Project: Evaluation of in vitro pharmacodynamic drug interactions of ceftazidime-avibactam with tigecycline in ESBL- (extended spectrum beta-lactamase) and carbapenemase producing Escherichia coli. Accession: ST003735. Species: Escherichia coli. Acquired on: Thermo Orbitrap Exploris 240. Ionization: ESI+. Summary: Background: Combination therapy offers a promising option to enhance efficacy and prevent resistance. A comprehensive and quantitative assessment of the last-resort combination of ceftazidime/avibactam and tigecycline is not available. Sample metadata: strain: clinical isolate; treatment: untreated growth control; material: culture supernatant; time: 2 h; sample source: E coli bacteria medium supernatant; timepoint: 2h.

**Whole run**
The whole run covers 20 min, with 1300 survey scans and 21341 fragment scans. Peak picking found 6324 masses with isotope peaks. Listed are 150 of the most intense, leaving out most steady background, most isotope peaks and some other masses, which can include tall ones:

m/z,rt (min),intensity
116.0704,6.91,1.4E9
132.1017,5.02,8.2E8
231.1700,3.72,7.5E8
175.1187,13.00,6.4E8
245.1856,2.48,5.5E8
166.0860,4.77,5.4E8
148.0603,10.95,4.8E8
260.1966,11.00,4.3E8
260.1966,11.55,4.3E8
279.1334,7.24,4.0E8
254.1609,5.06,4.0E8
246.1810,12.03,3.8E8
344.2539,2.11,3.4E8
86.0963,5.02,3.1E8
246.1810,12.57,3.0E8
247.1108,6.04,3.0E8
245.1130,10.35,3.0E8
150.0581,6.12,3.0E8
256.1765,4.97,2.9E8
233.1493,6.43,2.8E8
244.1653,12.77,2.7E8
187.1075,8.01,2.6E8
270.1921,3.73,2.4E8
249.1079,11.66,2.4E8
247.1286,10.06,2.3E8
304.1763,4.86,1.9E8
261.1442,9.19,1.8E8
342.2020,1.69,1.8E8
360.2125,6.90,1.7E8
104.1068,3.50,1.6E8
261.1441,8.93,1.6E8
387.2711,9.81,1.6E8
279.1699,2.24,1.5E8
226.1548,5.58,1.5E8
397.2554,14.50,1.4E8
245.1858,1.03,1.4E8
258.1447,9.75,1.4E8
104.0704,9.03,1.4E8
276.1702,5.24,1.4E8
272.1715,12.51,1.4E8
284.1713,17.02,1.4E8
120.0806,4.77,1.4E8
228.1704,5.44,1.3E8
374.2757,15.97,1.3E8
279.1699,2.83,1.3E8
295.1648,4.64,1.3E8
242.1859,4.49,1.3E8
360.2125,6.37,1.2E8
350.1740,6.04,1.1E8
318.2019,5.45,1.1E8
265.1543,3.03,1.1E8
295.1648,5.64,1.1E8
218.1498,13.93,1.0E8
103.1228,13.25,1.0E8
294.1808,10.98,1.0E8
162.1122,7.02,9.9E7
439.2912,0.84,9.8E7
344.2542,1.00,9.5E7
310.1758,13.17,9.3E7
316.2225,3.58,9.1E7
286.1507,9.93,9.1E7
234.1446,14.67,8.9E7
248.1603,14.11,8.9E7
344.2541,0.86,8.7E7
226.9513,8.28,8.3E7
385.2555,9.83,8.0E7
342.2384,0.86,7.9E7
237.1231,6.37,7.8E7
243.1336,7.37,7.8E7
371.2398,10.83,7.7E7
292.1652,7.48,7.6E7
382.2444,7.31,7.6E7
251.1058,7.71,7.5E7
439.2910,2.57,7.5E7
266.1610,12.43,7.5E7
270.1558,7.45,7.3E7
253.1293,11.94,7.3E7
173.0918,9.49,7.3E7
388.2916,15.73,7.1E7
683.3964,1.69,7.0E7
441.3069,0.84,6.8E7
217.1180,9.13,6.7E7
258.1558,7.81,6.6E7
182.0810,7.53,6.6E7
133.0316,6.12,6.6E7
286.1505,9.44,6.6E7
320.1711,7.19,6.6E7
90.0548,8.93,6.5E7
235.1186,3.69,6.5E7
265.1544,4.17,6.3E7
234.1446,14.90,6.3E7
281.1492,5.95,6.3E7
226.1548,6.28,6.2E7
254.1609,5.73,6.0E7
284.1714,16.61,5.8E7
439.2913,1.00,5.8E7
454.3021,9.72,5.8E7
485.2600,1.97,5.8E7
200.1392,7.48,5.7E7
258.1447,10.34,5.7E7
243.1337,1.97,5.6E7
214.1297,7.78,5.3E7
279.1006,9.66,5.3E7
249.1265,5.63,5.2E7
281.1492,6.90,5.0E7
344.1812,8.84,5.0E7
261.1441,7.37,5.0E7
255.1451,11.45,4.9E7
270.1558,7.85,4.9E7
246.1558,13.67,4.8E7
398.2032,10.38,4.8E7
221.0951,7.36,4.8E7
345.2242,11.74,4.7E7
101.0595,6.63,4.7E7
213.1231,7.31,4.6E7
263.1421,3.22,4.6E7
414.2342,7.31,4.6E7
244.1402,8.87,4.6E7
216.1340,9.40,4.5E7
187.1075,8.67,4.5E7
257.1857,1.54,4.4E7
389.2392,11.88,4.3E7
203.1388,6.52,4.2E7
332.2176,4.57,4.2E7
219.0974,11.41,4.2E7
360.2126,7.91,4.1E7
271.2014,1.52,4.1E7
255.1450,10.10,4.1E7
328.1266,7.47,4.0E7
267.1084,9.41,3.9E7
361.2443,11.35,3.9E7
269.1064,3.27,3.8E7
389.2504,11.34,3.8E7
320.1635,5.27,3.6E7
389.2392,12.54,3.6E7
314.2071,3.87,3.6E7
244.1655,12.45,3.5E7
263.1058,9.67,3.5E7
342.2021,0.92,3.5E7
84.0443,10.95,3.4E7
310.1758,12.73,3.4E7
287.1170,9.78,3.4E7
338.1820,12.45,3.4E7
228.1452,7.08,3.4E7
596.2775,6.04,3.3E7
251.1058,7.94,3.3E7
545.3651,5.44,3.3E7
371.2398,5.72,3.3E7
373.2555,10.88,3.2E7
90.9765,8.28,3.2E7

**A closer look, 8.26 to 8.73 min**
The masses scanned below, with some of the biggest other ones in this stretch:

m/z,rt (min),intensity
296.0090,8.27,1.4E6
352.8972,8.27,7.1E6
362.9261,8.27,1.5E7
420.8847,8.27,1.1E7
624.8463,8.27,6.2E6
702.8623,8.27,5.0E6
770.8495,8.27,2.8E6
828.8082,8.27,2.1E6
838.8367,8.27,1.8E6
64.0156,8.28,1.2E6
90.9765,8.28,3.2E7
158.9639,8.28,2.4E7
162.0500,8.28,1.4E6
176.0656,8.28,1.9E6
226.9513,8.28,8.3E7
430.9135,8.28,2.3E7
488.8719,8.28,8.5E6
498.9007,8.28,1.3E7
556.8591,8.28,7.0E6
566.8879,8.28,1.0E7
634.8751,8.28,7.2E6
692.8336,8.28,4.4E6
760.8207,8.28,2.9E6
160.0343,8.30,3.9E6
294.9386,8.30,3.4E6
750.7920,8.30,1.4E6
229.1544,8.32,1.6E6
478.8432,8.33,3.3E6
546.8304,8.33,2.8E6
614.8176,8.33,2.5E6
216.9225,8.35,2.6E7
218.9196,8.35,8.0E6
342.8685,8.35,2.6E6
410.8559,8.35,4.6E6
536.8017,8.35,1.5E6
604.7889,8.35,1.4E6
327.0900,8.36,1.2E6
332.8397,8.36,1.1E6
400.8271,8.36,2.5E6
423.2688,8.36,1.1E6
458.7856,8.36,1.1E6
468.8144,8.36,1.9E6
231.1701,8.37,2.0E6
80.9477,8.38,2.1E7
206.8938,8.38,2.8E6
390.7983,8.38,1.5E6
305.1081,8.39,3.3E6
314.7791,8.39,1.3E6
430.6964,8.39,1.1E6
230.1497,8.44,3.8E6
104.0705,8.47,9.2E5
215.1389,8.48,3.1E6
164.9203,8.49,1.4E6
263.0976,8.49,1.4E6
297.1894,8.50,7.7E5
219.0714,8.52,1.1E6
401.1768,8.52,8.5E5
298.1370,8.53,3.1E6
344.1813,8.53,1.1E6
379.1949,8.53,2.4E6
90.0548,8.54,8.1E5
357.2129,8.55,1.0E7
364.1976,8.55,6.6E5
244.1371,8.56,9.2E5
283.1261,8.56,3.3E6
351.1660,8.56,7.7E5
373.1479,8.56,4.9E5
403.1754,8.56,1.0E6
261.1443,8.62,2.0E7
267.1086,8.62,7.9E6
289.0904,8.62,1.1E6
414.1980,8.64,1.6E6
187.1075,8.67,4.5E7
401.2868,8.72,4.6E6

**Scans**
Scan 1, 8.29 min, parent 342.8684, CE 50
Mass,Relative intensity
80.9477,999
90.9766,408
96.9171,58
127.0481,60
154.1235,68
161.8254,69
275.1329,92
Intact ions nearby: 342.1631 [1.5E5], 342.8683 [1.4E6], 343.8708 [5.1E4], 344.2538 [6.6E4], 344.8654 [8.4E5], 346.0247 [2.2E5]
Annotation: Probably not a sample metabolite as such: salt cluster ion, C3H3O6Cl2Na6+.

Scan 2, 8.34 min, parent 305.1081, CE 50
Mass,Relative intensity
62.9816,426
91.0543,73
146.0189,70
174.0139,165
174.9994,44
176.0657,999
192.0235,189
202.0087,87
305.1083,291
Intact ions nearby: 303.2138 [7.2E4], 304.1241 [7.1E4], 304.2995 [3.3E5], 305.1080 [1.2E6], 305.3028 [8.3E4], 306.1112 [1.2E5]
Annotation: Mass differences fit C5H7NO3 to 176.0657. Low-mass fragments fit 91.0543 C7H7+.

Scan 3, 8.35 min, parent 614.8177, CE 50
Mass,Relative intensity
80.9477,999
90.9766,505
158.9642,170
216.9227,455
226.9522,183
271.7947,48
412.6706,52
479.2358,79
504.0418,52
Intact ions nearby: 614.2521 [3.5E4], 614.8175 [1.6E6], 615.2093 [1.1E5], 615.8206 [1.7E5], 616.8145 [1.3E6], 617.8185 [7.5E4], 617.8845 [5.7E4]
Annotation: Likely inorganic or metal-containing ion.

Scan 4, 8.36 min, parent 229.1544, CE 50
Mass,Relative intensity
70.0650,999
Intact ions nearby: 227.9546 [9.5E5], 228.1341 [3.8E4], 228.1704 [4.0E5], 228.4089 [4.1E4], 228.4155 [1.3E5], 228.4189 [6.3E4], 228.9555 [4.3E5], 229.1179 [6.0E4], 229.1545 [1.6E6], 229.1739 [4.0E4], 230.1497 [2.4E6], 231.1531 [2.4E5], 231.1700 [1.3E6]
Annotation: Ion C11H21N2O3+, likely [M+H]+ of C11H20N2O3; structure open.
Possible structures for C11H20N2O3 [M+H]+ (probability): 42% Pro-ile, CCC(C)C(NC(=O)C1CCCN1)C(=O)O | 58% something else
Peak formulas, by exact mass: 70.0650: C4H8N+ (C7H13NO3 lost)

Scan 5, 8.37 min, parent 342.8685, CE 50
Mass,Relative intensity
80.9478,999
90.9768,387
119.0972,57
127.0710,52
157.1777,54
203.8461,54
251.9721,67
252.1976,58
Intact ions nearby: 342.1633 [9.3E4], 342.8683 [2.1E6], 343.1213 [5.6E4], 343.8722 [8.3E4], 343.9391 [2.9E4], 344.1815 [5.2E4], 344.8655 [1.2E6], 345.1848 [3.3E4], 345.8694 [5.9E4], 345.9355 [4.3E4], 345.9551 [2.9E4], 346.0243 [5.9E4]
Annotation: Probably not a sample metabolite as such: salt cluster ion, C3H3O6Cl2Na6+.

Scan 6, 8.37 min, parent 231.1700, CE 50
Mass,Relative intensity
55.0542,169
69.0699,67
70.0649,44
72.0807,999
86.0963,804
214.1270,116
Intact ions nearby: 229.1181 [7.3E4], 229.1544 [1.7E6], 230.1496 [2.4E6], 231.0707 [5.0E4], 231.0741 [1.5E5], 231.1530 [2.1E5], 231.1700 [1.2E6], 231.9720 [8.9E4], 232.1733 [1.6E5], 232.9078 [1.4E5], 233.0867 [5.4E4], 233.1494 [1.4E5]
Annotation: [M+H]+ of C11H22N2O3; a weak lead is ValylIsoleucine, CCC(C)C(NC(=O)C(N)C(C)C)C(=O)O or something close to it. Class: Carboxylic acids and derivatives.
Peak formulas, by exact mass: 86.0963: C5H12N+ (C6H11NO3 lost) | 72.0807: C4H10N+ (C7H13NO3 lost) | 70.0649: C4H8N+ (C7H15NO3 lost) | 69.0699: C5H9+ (C6H14N2O3 lost) | 55.0542: C4H7+ (C7H16N2O3 lost)

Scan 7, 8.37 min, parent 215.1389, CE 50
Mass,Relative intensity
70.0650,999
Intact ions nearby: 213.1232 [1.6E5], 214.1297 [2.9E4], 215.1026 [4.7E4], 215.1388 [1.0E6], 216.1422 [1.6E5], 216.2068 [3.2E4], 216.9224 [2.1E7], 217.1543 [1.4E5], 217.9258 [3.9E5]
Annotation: [M+H]+ of C10H18N2O3; probably H-Pro-Val-OH, CC(C)C(NC(=O)C1CCCN1)C(=O)O or a near isomer.
Peak formulas, by exact mass: 70.0650: C4H8N+ (C6H11NO3 lost)

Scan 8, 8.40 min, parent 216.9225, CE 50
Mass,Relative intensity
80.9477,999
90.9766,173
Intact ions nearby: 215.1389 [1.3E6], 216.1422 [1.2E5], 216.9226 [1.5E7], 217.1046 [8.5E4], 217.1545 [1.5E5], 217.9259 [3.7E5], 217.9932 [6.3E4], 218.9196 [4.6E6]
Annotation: Probably not a sample metabolite as such: salt cluster ion, C2O2ClF3Na3+.

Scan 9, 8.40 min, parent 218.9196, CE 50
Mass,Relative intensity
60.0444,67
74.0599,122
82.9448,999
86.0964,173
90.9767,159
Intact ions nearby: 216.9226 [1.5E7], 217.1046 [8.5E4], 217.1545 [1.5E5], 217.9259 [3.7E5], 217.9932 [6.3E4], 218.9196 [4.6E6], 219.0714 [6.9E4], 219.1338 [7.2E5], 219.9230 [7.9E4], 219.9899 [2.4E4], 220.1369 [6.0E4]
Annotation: Unassigned.

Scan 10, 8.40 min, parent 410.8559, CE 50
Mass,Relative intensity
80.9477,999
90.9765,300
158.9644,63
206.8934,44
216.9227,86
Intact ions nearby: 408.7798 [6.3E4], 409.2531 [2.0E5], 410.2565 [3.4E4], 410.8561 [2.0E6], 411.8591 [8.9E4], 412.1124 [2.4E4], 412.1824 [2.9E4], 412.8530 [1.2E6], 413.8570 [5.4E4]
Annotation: Likely inorganic or metal-containing ion.

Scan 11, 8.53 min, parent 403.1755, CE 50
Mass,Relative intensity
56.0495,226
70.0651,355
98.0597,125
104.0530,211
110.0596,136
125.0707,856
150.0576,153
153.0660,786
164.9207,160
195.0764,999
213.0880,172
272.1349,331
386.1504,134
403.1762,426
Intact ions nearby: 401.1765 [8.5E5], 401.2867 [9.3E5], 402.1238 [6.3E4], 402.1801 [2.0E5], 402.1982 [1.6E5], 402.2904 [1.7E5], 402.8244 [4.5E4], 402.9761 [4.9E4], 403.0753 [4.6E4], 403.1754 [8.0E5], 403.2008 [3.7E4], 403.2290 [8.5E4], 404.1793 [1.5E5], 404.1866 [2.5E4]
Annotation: Candidate ion formulas, none certain: C15H27N6O5S+ 0.59. The first would be C15H26N6O5S as [M+H]+. Assuming C15H27N6O5S+: fragments: 272.1349 C10H18N5O4+, 213.0880 C10H9N6+, 195.0764 C9H11N2O3+, 153.0660 C7H9N2O2+, 150.0576 C5H12NO2S+, 125.0707 C6H9N2O+, 110.0596 C6H8NO+, 104.0530 C4H10NS+, 98.0597 C5H8NO+, 70.0651 C4H8N+, 56.0495 C3H6N+.

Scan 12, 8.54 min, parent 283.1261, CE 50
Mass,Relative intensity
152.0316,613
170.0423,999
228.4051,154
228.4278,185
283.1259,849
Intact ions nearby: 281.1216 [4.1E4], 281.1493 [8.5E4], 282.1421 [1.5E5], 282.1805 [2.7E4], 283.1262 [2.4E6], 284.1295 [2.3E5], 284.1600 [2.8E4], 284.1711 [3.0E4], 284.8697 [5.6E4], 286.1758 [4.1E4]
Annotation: Best ion formula, uncertain: C11H20N2NaO5+.
Peak formulas, by exact mass: 283.1259: C11H20N2NaO5+ (precursor) | 170.0423: C5H9NNaO4+ (C6H11NO lost) | 152.0316: C5H7NNaO3+ (C6H13NO2 lost)

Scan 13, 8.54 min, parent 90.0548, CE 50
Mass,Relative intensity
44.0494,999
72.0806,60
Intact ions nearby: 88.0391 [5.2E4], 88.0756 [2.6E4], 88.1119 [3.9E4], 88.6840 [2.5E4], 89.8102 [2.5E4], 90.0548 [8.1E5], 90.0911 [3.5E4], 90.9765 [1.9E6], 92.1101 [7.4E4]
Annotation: Ion C3H8NO2+, likely [M+H]+ of C3H7NO2; structure open.
Possible structures for C3H7NO2 [M+H]+ (probability): 26% Alanine, CC(N)C(=O)O | 13% Sarcosine, CNCC(=O)O | 61% something else
Peak formulas, by exact mass: 44.0494: C2H6N+ (CH2O2 lost)

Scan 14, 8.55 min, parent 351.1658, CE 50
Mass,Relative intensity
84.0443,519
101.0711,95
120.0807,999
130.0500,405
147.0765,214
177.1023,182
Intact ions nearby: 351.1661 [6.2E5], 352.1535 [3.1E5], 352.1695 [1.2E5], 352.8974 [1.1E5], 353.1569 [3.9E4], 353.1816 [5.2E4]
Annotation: [M+H]+ of C16H22N4O5; probably Gly-Phe-Gln, NCC(=O)NC(Cc1ccccc1)C(=O)NC(CCC(N)=O)C(=O)O or a near isomer.
Peak formulas, by exact mass: 177.1023: C10H13N2O+ (C6H10N2O4 lost) | 147.0765: C5H11N2O3+ | 130.0500: C5H8NO3+ | 120.0807: C8H10N+ | 101.0711: C4H9N2O+ | 84.0443: C4H6NO+

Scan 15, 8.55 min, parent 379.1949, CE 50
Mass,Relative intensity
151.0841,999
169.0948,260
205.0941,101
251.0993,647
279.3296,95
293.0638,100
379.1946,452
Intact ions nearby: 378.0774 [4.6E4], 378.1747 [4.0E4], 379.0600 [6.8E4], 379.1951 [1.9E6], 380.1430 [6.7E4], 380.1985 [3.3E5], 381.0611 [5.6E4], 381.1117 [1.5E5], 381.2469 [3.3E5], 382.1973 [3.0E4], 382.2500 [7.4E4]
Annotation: Best ion formula, uncertain: C16H28N4NaO5+.
Possible structures for C16H28N4O5 [M+Na]+ (probability): 21% PyroGlu-Val-Lys, CC(C)C(NC(=O)C1CCC(=O)N1)C(=O)NC(CCCCN)C(=O)O | 79% something else
Peak formulas, by exact mass: 379.1946: C16H28N4NaO5+ (precursor) | 251.0993: C10H16N2NaO4+ (C6H12N2O lost) | 205.0941: C9H14N2NaO2+ (C7H14N2O3 lost) | 169.0948: C6H14N2NaO2+ | 151.0841: C6H12N2NaO+

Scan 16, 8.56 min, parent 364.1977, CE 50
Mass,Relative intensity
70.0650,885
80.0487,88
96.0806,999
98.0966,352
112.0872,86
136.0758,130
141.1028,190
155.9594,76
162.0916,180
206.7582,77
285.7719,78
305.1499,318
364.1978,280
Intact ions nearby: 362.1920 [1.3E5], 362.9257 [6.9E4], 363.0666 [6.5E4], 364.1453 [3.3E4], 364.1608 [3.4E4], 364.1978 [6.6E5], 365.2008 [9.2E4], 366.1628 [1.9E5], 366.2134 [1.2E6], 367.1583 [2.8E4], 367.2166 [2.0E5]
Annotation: Ion C17H26N5O4+, likely [M+H]+ of C17H25N5O4; structure open. Class: Carboxylic acids and derivatives.
Peak formulas, by exact mass: 364.1978: C17H26N5O4+ (precursor) | 305.1499: C16H21N2O4+ (CH5N3 lost) | 162.0916: C10H12NO+ | 141.1028: C7H13N2O+ | 136.0758: C8H10NO+ | 112.0872: C5H10N3+ | 98.0966: C6H12N+ | 96.0806: C6H10N+ | 80.0487: C5H6N+ | 70.0650: C4H8N+

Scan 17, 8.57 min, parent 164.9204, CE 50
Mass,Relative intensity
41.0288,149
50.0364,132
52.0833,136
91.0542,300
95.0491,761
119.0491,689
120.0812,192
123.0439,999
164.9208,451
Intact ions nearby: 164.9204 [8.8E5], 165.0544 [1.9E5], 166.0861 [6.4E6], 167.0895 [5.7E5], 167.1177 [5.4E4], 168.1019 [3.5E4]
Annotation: No confident match or formula.

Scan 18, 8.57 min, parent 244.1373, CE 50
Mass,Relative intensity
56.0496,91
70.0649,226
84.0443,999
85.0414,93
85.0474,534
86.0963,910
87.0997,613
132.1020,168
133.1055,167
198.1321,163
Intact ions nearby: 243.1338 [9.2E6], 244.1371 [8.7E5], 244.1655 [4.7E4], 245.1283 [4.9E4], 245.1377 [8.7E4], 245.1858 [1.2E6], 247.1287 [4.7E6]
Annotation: Best ion formula, uncertain: C11H19N2O4+. The selected precursor is its M+1 isotope peak.

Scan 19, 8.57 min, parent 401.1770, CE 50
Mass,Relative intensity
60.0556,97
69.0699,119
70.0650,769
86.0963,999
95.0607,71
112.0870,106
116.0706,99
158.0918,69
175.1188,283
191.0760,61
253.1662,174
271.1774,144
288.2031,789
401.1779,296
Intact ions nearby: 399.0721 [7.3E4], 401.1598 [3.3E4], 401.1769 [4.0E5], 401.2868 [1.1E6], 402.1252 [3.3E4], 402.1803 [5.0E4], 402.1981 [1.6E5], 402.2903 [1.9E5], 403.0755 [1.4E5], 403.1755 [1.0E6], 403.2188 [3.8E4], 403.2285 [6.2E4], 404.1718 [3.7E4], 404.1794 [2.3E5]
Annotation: Appears at about the same time as scan 15, and the two masses fit one molecule, C16H28N4O5, as [M+Na]+ there and [M+2Na-H]+ here. Going by this scan only: Low-mass fragments fit 116.0706 C5H10NO2+, 112.0870 C5H10N3+, 95.0607 C5H7N2+, 86.0963 C5H12N+, 70.0650 C4H8N+, 69.0699 C5H9+. Possible markers: 86.0963 (leucine or isoleucine immonium), 70.0650 (proline immonium). The spectrum may be mixed.

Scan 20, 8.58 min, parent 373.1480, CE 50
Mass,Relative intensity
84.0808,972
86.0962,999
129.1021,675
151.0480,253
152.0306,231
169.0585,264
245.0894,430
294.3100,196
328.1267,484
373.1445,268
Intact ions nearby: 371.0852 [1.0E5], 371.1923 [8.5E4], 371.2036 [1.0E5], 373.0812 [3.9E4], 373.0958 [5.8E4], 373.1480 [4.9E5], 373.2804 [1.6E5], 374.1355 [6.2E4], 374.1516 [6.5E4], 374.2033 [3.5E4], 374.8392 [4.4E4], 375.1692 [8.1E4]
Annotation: Comes out with scan 14, and together they fit one molecule, C16H22N4O5, as [M+H]+ there and [M+Na]+ here. So this ion is probably C16H22N4NaO5+.
Peak formulas, by exact mass: 373.1445: C16H22N4NaO5+ (precursor) | 328.1267: C15H19N3NaO4+ (CH3NO lost) | 245.0894: C11H14N2NaO3+ (C5H8N2O2 lost) | 169.0585: C5H10N2NaO3+ | 151.0480: C5H8N2NaO2+ | 129.1021: C6H13N2O+ | 86.0962: C5H12N+ | 84.0808: C5H10N+

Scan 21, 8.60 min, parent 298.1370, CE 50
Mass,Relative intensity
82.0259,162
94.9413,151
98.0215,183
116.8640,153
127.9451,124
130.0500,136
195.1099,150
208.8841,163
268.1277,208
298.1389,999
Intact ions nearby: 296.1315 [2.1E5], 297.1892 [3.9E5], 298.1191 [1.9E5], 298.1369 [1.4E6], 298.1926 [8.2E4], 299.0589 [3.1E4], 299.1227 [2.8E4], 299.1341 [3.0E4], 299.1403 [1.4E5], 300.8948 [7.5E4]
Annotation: Best ion formula, uncertain: C11H21N3NaO5+. This scan alone may not settle the call.

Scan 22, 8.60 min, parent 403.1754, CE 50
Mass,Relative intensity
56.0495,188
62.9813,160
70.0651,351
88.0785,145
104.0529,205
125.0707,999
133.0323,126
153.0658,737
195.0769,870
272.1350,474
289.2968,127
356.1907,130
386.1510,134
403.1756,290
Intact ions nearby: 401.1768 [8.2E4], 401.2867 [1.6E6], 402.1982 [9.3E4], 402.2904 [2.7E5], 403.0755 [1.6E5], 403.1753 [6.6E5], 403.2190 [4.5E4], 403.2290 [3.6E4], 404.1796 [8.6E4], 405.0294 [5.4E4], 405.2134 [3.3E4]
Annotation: Low-mass fragments fit 153.0658 C7H9N2O2+, 125.0707 C6H9N2O+, 70.0651 C4H8N+, 56.0495 C3H6N+. Possible markers: 70.0651 (proline immonium).

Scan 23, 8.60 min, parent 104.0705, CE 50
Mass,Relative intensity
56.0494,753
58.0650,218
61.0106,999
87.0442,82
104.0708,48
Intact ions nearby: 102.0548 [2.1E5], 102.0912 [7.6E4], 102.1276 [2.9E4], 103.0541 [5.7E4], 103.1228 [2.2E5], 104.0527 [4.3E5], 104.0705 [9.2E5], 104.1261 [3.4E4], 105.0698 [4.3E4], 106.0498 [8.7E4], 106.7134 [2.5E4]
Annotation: Ion C4H10NO2+, likely [M+H]+ of C4H9NO2; structure open. Much of the strong signal is not assigned to this ion.

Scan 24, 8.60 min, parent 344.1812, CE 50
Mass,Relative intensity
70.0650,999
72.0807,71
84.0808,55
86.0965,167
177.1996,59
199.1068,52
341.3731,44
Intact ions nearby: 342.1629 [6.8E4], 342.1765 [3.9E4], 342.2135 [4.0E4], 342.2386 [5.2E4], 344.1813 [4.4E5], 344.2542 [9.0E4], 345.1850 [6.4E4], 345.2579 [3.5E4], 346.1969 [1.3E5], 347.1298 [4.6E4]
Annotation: [M+H]+ of C15H25N3O6; probably Pro-Val-Glu, CC(C)C(NC(=O)C1CCCN1)C(=O)NC(CCC(=O)O)C(=O)O or a near isomer.
Peak formulas, by exact mass: 199.1068: C9H15N2O3+ (C6H11NO3 lost) | 86.0965: C5H12N+ | 84.0808: C5H10N+ | 72.0807: C4H10N+ | 70.0650: C4H8N+

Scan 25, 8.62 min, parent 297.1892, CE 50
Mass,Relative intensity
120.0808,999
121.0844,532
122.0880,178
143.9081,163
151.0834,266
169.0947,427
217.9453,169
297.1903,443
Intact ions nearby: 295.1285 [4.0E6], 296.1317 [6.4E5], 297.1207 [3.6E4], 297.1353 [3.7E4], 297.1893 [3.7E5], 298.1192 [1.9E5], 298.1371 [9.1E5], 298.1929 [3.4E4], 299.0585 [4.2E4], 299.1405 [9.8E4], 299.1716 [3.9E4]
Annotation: Best ion formula, uncertain: C12H26N4NaO3+. This scan alone may not settle the call.
Peak formulas, by exact mass: 297.1903: C12H26N4NaO3+ (precursor) | 169.0947: C6H14N2NaO2+ (C6H12N2O lost) | 120.0808: C8H10N+

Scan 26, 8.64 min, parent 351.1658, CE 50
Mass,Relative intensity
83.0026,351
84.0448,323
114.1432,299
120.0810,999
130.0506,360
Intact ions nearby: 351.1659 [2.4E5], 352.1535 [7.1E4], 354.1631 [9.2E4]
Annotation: Best ion formula, uncertain: C16H23N4O5+.
Possible structures for C16H22N4O5 [M+H]+ (probability): 4% Phe-Gly-Gln, NC(=O)CCC(NC(=O)CNC(=O)C(N)Cc1ccccc1)C(=O)O | 4% CC(O)C(=O)NCC(=O)NCC(=O)NC(Cc1ccccc1)C(N)=O (in silico) | 4% Gly-Phe-Gln, NCC(=O)NC(Cc1ccccc1)C(=O)NC(CCC(N)=O)C(=O)O | 88% something else
Peak formulas, by exact mass: 130.0506: C5H8NO3+ | 120.0810: C8H10N+ | 84.0448: C4H6NO+

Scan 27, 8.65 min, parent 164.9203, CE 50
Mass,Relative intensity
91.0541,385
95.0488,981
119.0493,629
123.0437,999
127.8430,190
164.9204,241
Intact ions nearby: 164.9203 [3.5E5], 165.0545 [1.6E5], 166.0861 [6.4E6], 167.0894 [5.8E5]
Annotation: Not annotated.

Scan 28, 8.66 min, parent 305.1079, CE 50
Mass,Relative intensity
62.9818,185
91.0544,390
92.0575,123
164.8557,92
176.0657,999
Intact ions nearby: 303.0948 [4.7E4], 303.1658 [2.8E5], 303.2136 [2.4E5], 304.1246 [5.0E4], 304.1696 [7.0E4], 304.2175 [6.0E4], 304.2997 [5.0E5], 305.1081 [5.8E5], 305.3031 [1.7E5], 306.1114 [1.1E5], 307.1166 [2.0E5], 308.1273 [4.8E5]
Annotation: Mass differences fit C5H7NO3 to 176.0657. Low-mass fragments fit 91.0544 C7H7+. Possible markers: 91.0544 (benzyl or tropylium).

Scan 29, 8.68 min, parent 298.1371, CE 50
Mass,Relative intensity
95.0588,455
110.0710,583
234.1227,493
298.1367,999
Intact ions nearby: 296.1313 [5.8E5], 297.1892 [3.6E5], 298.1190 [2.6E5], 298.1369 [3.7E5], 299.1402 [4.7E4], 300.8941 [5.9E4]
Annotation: Best ion formula, uncertain: C11H21N3NaO5+. This scan alone may not settle the call.
Peak formulas, by exact mass: 298.1367: C11H21N3NaO5+ (precursor) | 110.0710: C5H8N3+ (C6H13NaO5 lost) | 95.0588: C3H8N2Na+

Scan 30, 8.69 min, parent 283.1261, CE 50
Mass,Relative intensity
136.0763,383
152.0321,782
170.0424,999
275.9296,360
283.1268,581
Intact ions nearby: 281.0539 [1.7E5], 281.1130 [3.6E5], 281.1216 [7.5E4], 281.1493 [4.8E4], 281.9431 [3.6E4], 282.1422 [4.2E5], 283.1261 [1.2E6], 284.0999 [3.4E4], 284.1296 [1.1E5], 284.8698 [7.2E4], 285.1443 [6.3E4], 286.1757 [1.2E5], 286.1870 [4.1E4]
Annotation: Ion C11H20N2NaO5+, likely [M+Na]+ of C11H20N2O5; structure open. Class: Carboxylic acids and derivatives.
Peak formulas, by exact mass: 283.1268: C11H20N2NaO5+ (precursor) | 170.0424: C5H9NNaO4+ (C6H11NO lost) | 152.0321: C5H7NNaO3+ (C6H13NO2 lost) | 136.0763: C8H10NO+

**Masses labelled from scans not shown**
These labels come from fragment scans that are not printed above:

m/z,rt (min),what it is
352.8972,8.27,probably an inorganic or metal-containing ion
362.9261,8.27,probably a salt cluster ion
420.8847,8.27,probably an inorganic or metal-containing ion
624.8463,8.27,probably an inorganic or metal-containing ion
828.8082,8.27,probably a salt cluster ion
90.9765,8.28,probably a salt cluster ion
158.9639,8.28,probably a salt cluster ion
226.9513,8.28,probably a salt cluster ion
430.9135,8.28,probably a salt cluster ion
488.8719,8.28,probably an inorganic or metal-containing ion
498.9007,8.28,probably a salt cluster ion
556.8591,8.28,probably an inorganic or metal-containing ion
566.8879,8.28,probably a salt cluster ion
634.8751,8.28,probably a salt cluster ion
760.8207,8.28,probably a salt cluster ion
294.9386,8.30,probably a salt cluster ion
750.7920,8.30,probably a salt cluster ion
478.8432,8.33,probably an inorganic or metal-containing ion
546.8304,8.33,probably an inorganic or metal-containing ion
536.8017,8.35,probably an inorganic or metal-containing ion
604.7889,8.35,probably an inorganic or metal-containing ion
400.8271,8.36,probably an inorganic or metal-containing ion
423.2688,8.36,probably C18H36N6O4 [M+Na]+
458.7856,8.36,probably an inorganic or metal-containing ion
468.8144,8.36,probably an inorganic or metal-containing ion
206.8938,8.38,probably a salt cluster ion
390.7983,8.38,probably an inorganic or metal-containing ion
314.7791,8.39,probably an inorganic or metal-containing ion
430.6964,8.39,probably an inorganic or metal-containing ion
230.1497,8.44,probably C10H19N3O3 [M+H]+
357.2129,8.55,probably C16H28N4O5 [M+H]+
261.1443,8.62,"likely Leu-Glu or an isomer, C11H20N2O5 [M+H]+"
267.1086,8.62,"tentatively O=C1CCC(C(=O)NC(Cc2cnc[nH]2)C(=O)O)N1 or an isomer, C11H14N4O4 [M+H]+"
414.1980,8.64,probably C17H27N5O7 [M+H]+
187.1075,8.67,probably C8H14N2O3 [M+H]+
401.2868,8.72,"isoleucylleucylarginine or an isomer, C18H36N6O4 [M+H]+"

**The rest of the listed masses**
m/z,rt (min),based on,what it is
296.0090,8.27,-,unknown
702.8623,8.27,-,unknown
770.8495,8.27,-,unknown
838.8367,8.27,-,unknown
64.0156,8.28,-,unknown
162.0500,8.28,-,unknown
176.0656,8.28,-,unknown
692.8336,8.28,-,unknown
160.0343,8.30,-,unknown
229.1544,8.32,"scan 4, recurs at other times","probably C11H20N2O3 [M+H]+ (perhaps background, or a peak's tail)"
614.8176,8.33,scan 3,probably an inorganic or metal-containing ion
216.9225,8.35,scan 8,probably a salt cluster ion
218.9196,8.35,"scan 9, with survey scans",probably an isotope peak of 216.9225
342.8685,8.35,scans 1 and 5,probably a salt cluster ion
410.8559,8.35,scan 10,probably an inorganic or metal-containing ion
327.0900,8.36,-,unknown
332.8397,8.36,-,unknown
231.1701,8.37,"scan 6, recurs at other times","tentatively ValylIsoleucine or an isomer, C11H22N2O3 [M+H]+ (perhaps background, or a peak's tail)"
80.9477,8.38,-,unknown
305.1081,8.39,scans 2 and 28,unknown
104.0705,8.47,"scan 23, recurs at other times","probably C4H9NO2 [M+H]+ (the spectrum may be mixed) (perhaps background, or a peak's tail)"
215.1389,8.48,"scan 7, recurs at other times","likely H-Pro-Val-OH or an isomer, C10H18N2O3 [M+H]+ (perhaps background, or a peak's tail)"
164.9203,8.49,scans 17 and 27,unknown
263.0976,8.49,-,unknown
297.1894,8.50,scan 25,tentatively C12H26N4NaO3+
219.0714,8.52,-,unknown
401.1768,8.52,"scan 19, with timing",probably [M+2Na-H]+ of the molecule that gives 357.2129 (C16H28N4O5)
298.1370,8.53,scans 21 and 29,tentatively C11H21N3NaO5+
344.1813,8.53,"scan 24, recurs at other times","likely Pro-Val-Glu or an isomer, C15H25N3O6 [M+H]+ (perhaps background, or a peak's tail)"
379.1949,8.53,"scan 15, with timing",probably [M+Na]+ of the molecule that gives 357.2129 (C16H28N4O5)
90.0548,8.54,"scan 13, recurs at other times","probably C3H7NO2 [M+H]+ (perhaps background, or a peak's tail)"
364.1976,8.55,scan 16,probably C17H25N5O4 [M+H]+
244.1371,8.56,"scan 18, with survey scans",probably an isotope peak of 243.1338
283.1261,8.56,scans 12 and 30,probably C11H20N2O5 [M+Na]+
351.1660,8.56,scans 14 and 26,"likely Gly-Phe-Gln or an isomer, C16H22N4O5 [M+H]+"
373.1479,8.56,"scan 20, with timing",probably [M+Na]+ of the molecule that gives 351.1660 (likely Gly-Phe-Gln or an isomer)
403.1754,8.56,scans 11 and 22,unknown
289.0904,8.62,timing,probably [M+Na]+ of the molecule that gives 267.1086 (tentatively O=C1CCC(C(=O)NC(Cc2cnc[nH]2)C(=O)O)N1 or an isomer)

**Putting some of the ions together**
- At 8.55 min, 3 masses probably come from one molecule, C16H28N4O5: 357.2129 [M+H]+, 379.1949 [M+Na]+ and 401.1768 [M+2Na-H]+.
- At 8.56 min, 2 masses probably come from one molecule, likely Gly-Phe-Gln or an isomer (C16H22N4O5): 351.1660 [M+H]+ and 373.1479 [M+Na]+.
- At 8.62 min, 2 masses probably come from one molecule, tentatively O=C1CCC(C(=O)NC(Cc2cnc[nH]2)C(=O)O)N1 or an isomer (C11H14N4O4): 267.1086 [M+H]+ and 289.0904 [M+Na]+.